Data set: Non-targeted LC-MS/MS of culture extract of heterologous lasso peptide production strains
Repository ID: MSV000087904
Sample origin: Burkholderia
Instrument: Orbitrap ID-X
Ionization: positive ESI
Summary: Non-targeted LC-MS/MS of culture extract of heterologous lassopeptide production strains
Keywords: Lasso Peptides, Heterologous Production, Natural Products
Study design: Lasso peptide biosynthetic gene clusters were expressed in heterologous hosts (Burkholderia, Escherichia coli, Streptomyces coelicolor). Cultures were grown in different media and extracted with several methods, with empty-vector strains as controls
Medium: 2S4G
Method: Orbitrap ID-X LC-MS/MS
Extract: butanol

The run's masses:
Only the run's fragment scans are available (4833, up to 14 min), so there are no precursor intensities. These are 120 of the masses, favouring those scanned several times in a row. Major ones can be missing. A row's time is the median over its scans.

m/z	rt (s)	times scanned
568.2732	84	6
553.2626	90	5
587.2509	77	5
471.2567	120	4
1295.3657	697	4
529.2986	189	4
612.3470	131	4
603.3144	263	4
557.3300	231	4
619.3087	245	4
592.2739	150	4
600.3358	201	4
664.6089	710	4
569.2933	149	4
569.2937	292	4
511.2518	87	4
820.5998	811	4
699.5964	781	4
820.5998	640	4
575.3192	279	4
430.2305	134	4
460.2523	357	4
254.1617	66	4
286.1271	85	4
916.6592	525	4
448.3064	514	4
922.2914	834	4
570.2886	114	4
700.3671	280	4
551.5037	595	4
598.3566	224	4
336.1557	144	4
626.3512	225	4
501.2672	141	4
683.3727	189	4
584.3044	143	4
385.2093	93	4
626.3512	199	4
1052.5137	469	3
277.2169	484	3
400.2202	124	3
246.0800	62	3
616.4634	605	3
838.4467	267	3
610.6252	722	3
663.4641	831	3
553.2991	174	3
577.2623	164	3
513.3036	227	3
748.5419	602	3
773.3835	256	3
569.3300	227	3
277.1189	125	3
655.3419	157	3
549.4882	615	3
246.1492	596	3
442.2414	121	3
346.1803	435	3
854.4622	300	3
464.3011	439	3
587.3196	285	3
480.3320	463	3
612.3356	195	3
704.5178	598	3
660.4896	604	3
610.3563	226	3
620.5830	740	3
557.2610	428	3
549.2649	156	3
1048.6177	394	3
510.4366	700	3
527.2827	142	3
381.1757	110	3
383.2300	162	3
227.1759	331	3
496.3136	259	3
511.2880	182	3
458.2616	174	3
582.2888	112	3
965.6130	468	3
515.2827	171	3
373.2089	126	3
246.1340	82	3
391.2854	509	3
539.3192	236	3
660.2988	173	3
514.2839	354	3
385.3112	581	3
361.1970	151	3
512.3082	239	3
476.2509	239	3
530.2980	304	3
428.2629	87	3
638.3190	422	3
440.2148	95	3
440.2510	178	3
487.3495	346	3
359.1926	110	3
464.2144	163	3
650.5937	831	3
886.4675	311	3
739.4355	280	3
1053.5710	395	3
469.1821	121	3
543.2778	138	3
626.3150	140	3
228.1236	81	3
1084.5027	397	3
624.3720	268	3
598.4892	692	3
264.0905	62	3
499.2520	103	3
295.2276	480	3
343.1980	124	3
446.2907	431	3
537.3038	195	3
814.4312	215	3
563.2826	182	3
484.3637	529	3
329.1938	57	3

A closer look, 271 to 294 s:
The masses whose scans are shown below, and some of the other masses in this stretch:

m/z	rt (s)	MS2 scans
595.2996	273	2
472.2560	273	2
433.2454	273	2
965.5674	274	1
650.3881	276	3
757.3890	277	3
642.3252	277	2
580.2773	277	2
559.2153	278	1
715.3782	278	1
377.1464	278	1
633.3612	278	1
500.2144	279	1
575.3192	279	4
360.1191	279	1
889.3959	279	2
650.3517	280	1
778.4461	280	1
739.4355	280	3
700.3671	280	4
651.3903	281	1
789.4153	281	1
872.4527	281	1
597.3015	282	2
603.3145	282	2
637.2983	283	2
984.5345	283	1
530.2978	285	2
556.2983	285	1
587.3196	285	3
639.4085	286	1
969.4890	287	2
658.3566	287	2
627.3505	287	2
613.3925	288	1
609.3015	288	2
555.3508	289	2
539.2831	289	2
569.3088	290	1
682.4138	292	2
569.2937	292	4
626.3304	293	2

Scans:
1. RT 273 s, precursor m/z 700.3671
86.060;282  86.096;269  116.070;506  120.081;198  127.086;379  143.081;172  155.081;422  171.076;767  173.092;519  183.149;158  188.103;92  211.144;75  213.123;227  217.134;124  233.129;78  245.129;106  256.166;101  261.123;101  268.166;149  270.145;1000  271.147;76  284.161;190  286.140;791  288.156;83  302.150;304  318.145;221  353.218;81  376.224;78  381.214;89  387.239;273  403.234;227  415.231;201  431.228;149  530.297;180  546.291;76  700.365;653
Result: Small ions: 173.092 C7H13N2O3+, 171.076 C7H11N2O3+, 155.081 C7H11N2O2+, 143.081 C6H11N2O2+, 127.086 C6H11N2O+, 120.081 C8H10N+, 116.070 C5H10NO2+, 86.096 C5H12N+, 86.060 C4H8NO+. Possible markers: 120.081 (phenylalanine immonium), 86.096 (leucine or isoleucine immonium). Tentative formulas, best first: C40H48F2N5O4+, score 0.35. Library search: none.

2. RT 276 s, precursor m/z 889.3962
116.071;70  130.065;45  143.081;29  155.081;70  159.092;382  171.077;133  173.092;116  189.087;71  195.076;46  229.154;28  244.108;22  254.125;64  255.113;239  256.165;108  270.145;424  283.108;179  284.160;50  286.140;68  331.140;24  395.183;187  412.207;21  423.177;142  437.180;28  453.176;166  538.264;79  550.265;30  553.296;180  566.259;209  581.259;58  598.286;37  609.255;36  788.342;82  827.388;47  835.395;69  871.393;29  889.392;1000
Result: Small ions: 173.092 C7H13N2O3+, 171.077 C7H11N2O3+, 159.092 C10H11N2+, 155.081 C7H11N2O2+, 143.081 C6H11N2O2+, 130.065 C9H8N+, 116.071 C5H10NO2+. Possible markers: 159.092 (tryptophan immonium). Formula: undetermined. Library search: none.

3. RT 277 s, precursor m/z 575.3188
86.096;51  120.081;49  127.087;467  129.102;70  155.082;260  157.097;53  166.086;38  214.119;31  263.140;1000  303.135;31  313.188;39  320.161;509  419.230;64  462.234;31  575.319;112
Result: C28H43N6O7+; most likely C28H42N6O7 as [M+H]+. No structure assigned. Class: Polypeptides.
Peak formulas, by exact mass:
- m/z 575.319 C28H43N6O7+ precursor
- m/z 320.161 C16H22N3O4+
- m/z 263.140 C14H19N2O3+
- m/z 157.097 C7H13N2O2+
- m/z 155.082 C7H11N2O2+
- m/z 129.102 C6H13N2O+
- m/z 127.087 C6H11N2O+
- m/z 120.081 C8H10N+
- m/z 86.096 C5H12N+
Structure candidates for C28H42N6O7 [M+H]+, most likely first:
- CC(C)C(NC(=O)CN)C(=O)NC(C(=O)NCC(=O)N1CCCC1C(=O)NC(Cc1ccccc1)C(=O)O)C(C)C (in silico) (13%)
- CC(C)C(N)C(=O)NCC(=O)NC(C(=O)NCC(=O)N1CCCC1C(=O)NC(Cc1ccccc1)C(=O)O)C(C)C (in silico) (4%)
- none of these (83%)

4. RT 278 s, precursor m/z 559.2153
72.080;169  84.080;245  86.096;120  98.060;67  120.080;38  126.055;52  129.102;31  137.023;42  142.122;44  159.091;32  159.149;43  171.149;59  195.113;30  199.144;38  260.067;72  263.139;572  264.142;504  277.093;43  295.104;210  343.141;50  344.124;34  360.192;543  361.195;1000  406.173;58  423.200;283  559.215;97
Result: Small ions: 86.096 C5H12N+, 84.080 C5H10N+, 72.080 C4H10N+. Possible markers: 84.080 (lysine or pipecolate immonium). Formula: undetermined. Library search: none.

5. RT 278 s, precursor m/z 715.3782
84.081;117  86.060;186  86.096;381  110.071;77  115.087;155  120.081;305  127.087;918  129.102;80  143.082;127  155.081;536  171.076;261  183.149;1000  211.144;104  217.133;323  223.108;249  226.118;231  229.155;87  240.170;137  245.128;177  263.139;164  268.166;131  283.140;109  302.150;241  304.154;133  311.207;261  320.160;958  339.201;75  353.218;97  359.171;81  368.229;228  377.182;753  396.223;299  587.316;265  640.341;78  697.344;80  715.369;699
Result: Small ions: 171.076 C7H11N2O3+, 155.081 C7H11N2O2+, 143.082 C6H11N2O2+, 129.102 C6H13N2O+, 127.087 C6H11N2O+, 120.081 C8H10N+, 115.087 C5H11N2O+, 110.071 C5H8N3+, 86.096 C5H12N+, 86.060 C4H8NO+, 84.081 C5H10N+. Possible markers: 120.081 (phenylalanine immonium), 86.096 (leucine or isoleucine immonium). Formula: undetermined. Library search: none.

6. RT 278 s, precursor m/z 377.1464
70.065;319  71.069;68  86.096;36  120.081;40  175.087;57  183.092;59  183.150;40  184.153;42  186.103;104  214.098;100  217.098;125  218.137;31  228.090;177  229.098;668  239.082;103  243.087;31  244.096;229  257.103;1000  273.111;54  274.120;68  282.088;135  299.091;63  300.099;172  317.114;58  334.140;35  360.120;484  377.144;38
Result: [M+H]+ of C17H20N4O6, probably Riboflavin, Cc1cc2nc3c(=O)[nH]c(=O)nc-3n(CC(O)C(O)C(O)CO)c2cc1C. Class: Pteridines and derivatives.
Peak formulas, by exact mass:
- m/z 377.144 C17H21N4O6+ precursor
- m/z 360.120 C17H18N3O6+ loss of NH3
- m/z 317.114 C16H17N2O5+ loss of CH4N2O
- m/z 300.099 C15H14N3O4+ loss of C2H7NO2
- m/z 282.088 C15H12N3O3+
- m/z 274.120 C14H16N3O3+
- m/z 244.096 C12H12N4O2+•
- m/z 239.082 C14H11N2O2+
- m/z 229.098 C13H13N2O2+
- m/z 228.090 C13H12N2O2+•
- m/z 217.098 C12H13N2O2+
- m/z 214.098 C12H12N3O+
- m/z 186.103 C11H12N3+
- m/z 183.092 C12H11N2+
- m/z 175.087 C10H11N2O+
- m/z 120.081 C8H10N+
- m/z 70.065 C4H8N+
Structure candidates for C17H20N4O6 [M+H]+, most likely first:
- Riboflavin, Cc1cc2nc3c(=O)[nH]c(=O)nc-3n(CC(O)C(O)C(O)CO)c2cc1C (81%)
- none of these (19%)

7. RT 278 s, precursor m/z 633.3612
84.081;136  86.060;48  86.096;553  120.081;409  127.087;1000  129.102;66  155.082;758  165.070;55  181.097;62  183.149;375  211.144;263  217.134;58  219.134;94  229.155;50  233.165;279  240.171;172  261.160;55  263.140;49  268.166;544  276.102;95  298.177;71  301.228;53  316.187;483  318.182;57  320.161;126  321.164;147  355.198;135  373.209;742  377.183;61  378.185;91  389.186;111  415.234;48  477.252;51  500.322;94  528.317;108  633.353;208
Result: C31H49N6O8+; most likely C31H48N6O8 as [M+H]+. No structure assigned. Class: Polypeptides.
Peak formulas, by exact mass:
- m/z 528.317 C28H42N5O5+
- m/z 377.183 C18H25N4O5+
- m/z 373.209 C16H29N4O6+
- m/z 355.198 C16H27N4O5+
- m/z 321.164 C25H21+
- m/z 320.161 C16H22N3O4+
- m/z 318.182 C17H24N3O3+
- m/z 316.187 C14H26N3O5+
- m/z 301.228 C19H29N2O+
- m/z 298.177 C14H24N3O4+
- m/z 276.102 C18H14NO2+
- m/z 268.166 C13H22N3O3+
- m/z 263.140 C14H19N2O3+
- m/z 261.160 C15H21N2O2+
- m/z 240.171 C12H22N3O2+
- m/z 233.165 C14H21N2O+
- m/z 229.155 C11H21N2O3+
- m/z 219.134 C9H19N2O4+
- m/z 217.134 C13H17N2O+
- m/z 211.144 C11H19N2O2+
- m/z 183.149 C10H19N2O+
- m/z 181.097 C9H13N2O2+
- m/z 165.070 C13H9+
- m/z 155.082 C7H11N2O2+
- m/z 129.102 C6H13N2O+
- m/z 127.087 C6H11N2O+
- m/z 120.081 C8H10N+
- m/z 86.096 C5H12N+
- m/z 86.060 C4H8NO+
- m/z 84.081 C5H10N+

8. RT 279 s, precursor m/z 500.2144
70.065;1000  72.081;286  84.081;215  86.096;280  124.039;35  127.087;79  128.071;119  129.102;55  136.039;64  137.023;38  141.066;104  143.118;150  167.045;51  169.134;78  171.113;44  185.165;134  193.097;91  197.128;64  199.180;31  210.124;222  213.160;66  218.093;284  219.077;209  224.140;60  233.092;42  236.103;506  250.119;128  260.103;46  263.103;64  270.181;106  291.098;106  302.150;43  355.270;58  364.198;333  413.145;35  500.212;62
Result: Tentative composition C24H30N5O7+.
Peak formulas, by exact mass:
- m/z 500.212 C24H30N5O7+ precursor
- m/z 364.198 C17H26N5O4+
- m/z 302.150 C16H20N3O3+
- m/z 291.098 C14H15N2O5+
- m/z 270.181 C13H24N3O3+
- m/z 263.103 C13H15N2O4+
- m/z 260.103 C13H14N3O3+
- m/z 250.119 C12H16N3O3+
- m/z 236.103 C11H14N3O3+
- m/z 233.092 C12H13N2O3+
- m/z 224.140 C11H18N3O2+
- m/z 219.077 C11H11N2O3+
- m/z 218.093 C11H12N3O2+
- m/z 213.160 C11H21N2O2+
- m/z 210.124 C10H16N3O2+
- m/z 197.128 C10H17N2O2+
- m/z 193.097 C10H13N2O2+
- m/z 185.165 C10H21N2O+
- m/z 171.113 C8H15N2O2+
- m/z 169.134 C9H17N2O+
- m/z 167.045 C7H7N2O3+
- m/z 143.118 C7H15N2O+
- m/z 141.066 C6H9N2O2+
- m/z 136.039 C7H6NO2+
- m/z 129.102 C6H13N2O+
- m/z 128.071 C6H10NO2+
- m/z 127.087 C6H11N2O+
- m/z 86.096 C5H12N+
- m/z 84.081 C5H10N+
- m/z 72.081 C4H10N+
- m/z 70.065 C4H8N+

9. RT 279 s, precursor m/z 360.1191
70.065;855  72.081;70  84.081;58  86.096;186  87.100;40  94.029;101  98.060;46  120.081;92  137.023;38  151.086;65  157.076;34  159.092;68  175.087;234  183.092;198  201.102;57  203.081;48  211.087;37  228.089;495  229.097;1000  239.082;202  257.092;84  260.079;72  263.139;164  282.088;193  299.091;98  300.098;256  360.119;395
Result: Comes out with scan 6, and together they fit one molecule, C17H20N4O6, as [M+H]+ there and [M+H-NH3]+ here. The ion is then C17H18N3O6+.
Peak formulas, by exact mass:
- m/z 360.119 C17H18N3O6+ precursor
- m/z 300.098 C15H14N3O4+ loss of C2H4O2
- m/z 282.088 C15H12N3O3+ loss of C2H6O3
- m/z 257.092 C14H13N2O3+
- m/z 239.082 C14H11N2O2+
- m/z 229.097 C13H13N2O2+
- m/z 228.089 C13H12N2O2+•
- m/z 203.081 C11H11N2O2+
- m/z 201.102 C12H13N2O+
- m/z 183.092 C12H11N2+
- m/z 175.087 C10H11N2O+
- m/z 159.092 C10H11N2+
- m/z 151.086 C8H11N2O+
- m/z 120.081 C8H10N+
- m/z 98.060 C5H8NO+
- m/z 94.029 C5H4NO+
- m/z 86.096 C5H12N+
- m/z 84.081 C5H10N+
- m/z 72.081 C4H10N+
- m/z 70.065 C4H8N+

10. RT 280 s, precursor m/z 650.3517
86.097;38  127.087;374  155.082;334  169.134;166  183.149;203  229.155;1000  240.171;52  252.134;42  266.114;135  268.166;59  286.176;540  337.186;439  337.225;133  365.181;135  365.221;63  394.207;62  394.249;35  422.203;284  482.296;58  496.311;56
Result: C30H48N7O9+; most likely C30H47N7O9 as [M+H]+. No structure assigned.
Peak formulas, by exact mass:
- m/z 422.203 C19H28N5O6+
- m/z 394.207 C17H32NO9+
- m/z 365.181 C16H29O9+
- m/z 286.176 C13H24N3O4+
- m/z 268.166 C13H22N3O3+
- m/z 266.114 C12H16N3O4+
- m/z 252.134 C12H18N3O3+
- m/z 240.171 C12H22N3O2+
- m/z 229.155 C11H21N2O3+
- m/z 183.149 C10H19N2O+
- m/z 169.134 C9H17N2O+
- m/z 155.082 C7H11N2O2+
- m/z 127.087 C6H11N2O+

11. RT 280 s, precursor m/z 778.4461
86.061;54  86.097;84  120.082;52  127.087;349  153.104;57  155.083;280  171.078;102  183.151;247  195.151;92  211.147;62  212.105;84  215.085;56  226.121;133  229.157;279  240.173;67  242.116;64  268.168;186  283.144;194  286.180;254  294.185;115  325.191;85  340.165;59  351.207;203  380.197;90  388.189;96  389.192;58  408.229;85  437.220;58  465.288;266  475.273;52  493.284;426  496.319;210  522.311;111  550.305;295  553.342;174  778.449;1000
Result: Small ions: 86.097 C5H12N+, 86.061 C4H8NO+. Possible markers: 86.097 (leucine or isoleucine immonium). Formula: undetermined. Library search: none.

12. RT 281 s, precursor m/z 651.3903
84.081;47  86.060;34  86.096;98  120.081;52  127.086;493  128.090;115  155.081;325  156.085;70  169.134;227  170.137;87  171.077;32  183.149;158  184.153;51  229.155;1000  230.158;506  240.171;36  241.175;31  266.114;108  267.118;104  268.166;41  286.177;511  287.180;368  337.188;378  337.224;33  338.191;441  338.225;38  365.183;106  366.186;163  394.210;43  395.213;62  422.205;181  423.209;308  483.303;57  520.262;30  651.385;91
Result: C31H52N7O8+; most likely C31H51N7O8 as [M+H]+. No structure assigned. Class: Polypeptides. The selected precursor is its M+1 isotope peak.

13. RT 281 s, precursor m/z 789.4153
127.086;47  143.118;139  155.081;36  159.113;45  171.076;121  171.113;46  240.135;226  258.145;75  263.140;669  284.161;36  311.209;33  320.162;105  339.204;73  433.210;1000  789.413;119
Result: Small ions: 171.076 C7H11N2O3+, 143.118 C7H15N2O+. Formula: undetermined. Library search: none.

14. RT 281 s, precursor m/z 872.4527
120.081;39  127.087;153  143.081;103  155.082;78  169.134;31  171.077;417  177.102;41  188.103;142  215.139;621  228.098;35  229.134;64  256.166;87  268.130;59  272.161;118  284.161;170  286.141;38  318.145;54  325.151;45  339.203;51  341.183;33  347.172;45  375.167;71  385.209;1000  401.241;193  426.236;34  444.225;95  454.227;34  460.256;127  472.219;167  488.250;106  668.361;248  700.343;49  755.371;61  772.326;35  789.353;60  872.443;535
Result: Small ions: 171.077 C7H11N2O3+, 155.082 C7H11N2O2+, 143.081 C6H11N2O2+, 127.087 C6H11N2O+. Formula: undetermined. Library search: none.

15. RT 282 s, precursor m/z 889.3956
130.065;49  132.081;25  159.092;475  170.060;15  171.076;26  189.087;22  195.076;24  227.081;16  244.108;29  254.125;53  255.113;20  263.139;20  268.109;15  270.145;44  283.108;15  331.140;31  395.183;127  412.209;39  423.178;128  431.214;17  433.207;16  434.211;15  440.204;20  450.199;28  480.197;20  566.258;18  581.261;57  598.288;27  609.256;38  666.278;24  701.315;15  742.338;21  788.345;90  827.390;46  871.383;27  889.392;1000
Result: Small ions: 171.076 C7H11N2O3+, 159.092 C10H11N2+, 132.081 C9H10N+, 130.065 C9H8N+. Possible markers: 159.092 (tryptophan immonium). Formula: undetermined. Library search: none.

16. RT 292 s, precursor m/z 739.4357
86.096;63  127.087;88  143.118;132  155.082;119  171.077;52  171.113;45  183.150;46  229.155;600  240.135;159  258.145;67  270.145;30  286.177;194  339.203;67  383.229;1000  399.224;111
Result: Small ions: 171.077 C7H11N2O3+, 155.082 C7H11N2O2+, 143.118 C7H15N2O+, 127.087 C6H11N2O+, 86.096 C5H12N+. Formula: undetermined. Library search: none.

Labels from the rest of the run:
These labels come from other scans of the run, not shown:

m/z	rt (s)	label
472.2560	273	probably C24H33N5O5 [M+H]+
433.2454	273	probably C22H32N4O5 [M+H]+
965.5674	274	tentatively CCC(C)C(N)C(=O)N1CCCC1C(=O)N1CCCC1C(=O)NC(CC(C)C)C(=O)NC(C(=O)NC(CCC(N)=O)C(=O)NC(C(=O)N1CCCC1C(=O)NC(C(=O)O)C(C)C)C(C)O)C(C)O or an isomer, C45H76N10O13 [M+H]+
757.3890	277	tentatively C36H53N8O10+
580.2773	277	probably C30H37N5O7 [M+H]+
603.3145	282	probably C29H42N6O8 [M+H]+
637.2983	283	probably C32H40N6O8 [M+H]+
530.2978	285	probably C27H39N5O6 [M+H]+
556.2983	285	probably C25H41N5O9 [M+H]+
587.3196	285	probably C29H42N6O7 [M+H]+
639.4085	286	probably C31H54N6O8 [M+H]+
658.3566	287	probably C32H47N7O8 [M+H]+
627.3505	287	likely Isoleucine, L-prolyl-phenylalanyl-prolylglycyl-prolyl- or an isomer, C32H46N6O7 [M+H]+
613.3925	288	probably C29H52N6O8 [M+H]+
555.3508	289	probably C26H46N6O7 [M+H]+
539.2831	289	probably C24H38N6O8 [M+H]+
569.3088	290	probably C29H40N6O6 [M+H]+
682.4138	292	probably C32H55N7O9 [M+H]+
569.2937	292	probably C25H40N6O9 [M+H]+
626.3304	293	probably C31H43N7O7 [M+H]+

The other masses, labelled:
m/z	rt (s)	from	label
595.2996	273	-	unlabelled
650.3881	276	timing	probably [M+NH4]+ of the molecule that gives 633.3612 (C31H48N6O8)
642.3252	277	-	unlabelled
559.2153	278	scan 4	unlabelled
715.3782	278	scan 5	unlabelled
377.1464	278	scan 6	likely Riboflavin, C17H20N4O6 [M+H]+
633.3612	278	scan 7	probably C31H48N6O8 [M+H]+
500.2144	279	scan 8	tentatively C24H30N5O7+
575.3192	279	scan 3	probably C28H42N6O7 [M+H]+
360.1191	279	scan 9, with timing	probably [M+H-NH3]+ of the molecule that gives 377.1464 (likely Riboflavin)
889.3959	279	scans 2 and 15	unlabelled
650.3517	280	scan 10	probably C30H47N7O9 [M+H]+
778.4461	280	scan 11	unlabelled
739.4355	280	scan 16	unlabelled
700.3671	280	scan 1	unlabelled
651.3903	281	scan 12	perhaps an isotope peak of C31H52N7O8+
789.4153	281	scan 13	unlabelled
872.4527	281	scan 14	unlabelled
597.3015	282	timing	probably [M+Na]+ of the molecule that gives 575.3192 (C28H42N6O7)
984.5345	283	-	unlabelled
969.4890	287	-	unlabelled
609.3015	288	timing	probably [M+Na]+ of the molecule that gives 587.3196 (C29H42N6O7)

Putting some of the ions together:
- At 278 s, 2 masses probably come from one molecule, likely Riboflavin (C17H20N4O6): 377.1464 [M+H]+ and 360.1191 [M+H-NH3]+.
- At 278 s, 2 masses probably come from one molecule, C31H48N6O8: 633.3612 [M+H]+ and 650.3881 [M+NH4]+.
- At 279 s, 2 masses probably come from one molecule, C28H42N6O7: 575.3192 [M+H]+ and 597.3015 [M+Na]+.
- At 285 s, 2 masses probably come from one molecule, C29H42N6O7: 587.3196 [M+H]+ and 609.3015 [M+Na]+.